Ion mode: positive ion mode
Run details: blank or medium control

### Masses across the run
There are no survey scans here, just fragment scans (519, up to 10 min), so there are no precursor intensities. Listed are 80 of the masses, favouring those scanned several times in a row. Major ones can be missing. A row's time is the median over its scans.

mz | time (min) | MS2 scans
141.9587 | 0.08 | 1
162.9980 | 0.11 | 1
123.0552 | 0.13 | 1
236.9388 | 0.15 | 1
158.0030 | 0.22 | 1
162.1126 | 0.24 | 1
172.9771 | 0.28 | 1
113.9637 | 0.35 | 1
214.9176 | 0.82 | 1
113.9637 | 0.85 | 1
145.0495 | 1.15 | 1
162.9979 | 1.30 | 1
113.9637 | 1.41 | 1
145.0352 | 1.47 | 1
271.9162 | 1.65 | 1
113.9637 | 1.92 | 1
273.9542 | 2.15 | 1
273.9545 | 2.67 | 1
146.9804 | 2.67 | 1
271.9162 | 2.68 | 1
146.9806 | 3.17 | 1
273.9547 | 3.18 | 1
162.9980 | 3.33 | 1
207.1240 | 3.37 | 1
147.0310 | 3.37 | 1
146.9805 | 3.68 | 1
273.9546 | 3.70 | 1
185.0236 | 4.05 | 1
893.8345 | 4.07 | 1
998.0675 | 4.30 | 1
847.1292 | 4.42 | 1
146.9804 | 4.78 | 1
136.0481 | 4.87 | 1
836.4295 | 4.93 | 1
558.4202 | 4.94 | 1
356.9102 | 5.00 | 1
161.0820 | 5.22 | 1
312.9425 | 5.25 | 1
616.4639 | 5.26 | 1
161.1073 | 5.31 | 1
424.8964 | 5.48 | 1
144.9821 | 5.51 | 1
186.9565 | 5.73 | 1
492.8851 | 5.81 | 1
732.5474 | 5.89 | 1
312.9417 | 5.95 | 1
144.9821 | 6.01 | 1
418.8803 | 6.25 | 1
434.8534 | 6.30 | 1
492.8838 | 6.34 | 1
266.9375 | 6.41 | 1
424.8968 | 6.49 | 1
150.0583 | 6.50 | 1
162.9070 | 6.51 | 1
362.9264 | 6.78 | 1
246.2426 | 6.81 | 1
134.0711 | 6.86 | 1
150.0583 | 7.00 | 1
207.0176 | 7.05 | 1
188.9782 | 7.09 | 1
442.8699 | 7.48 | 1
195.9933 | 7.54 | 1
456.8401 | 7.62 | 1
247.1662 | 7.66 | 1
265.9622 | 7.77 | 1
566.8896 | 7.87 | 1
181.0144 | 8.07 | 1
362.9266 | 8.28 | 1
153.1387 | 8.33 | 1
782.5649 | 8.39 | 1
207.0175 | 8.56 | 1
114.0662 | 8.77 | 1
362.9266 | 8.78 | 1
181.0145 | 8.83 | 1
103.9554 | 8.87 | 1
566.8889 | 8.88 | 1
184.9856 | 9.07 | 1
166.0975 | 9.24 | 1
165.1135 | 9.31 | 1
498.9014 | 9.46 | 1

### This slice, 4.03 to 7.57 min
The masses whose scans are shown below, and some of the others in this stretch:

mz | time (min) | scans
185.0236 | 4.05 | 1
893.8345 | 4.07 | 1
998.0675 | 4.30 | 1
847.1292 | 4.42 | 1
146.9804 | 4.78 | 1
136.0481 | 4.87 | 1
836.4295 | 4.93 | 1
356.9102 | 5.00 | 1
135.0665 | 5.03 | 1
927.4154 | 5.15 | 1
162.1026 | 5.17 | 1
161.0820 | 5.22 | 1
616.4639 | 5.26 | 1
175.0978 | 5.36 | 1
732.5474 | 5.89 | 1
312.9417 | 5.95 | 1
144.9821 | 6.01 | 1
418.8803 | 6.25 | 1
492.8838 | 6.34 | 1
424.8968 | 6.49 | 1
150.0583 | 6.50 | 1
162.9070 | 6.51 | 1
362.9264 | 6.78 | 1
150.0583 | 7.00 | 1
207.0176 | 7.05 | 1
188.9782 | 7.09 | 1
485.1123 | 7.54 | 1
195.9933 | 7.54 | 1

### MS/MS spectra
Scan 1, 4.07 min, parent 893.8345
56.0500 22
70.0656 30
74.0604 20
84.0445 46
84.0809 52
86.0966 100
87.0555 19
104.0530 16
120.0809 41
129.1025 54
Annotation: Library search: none. Formula: undetermined.

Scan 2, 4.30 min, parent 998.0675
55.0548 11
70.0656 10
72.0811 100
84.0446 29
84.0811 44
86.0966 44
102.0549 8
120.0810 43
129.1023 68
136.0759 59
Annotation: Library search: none. Formula: undetermined.

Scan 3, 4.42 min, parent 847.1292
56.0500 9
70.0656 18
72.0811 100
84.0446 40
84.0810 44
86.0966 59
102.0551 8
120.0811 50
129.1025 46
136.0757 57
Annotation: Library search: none. Formula: undetermined.

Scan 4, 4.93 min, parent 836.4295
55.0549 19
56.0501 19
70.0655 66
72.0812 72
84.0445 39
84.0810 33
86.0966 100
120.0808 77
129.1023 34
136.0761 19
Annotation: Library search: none. Formula: undetermined.

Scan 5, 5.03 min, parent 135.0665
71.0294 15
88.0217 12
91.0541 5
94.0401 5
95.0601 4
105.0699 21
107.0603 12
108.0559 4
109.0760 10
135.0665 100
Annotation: Best ion formula, uncertain: C6H7N4+.

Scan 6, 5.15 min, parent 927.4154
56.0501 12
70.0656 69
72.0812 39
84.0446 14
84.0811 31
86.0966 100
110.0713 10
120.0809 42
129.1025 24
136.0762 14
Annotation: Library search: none. Formula: undetermined.

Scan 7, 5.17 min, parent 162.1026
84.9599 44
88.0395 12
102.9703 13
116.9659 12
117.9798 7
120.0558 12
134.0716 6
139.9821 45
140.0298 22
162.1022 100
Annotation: Likely inorganic or metal-containing ion. This scan alone may not settle the call. Confidence 0.78.

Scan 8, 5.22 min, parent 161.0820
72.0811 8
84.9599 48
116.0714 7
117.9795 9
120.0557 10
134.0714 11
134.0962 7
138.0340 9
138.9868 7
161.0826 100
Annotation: Best ion formula, uncertain: C8H9N4+.

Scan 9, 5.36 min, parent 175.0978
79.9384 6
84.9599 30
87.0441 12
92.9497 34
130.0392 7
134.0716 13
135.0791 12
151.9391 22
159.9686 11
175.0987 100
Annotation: The ion is C9H11N4+. This ion alone may not settle the call.

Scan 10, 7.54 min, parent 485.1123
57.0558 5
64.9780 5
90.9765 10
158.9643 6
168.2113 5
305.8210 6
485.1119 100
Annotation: The ion is C23H21F3N2NaO3S+. This ion alone may not settle the call.

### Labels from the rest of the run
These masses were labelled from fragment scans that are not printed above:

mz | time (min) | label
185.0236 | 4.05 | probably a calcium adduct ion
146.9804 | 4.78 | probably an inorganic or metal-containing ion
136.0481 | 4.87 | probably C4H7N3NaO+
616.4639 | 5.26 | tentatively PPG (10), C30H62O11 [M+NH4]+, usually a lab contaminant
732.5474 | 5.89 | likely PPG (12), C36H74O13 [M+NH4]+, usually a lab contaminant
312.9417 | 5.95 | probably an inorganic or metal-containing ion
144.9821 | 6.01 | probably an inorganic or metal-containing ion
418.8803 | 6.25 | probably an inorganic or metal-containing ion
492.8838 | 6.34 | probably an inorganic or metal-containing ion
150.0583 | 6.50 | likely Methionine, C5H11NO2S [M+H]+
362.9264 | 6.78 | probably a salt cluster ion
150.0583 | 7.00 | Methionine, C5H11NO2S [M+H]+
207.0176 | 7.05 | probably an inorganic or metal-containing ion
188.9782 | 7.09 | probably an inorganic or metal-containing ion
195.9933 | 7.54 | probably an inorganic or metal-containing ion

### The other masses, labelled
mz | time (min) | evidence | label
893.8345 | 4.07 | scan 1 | unlabelled
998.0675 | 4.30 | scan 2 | unlabelled
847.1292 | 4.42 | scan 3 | unlabelled
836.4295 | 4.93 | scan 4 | unlabelled
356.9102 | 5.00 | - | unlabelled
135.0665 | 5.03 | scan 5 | tentatively C6H7N4+
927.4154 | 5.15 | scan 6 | unlabelled
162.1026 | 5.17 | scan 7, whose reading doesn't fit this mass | unlabelled
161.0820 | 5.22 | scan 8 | tentatively C8H9N4+
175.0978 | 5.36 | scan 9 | probably C9H11N4+
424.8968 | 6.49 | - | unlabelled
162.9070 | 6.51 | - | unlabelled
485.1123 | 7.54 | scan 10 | probably C23H21F3N2NaO3S+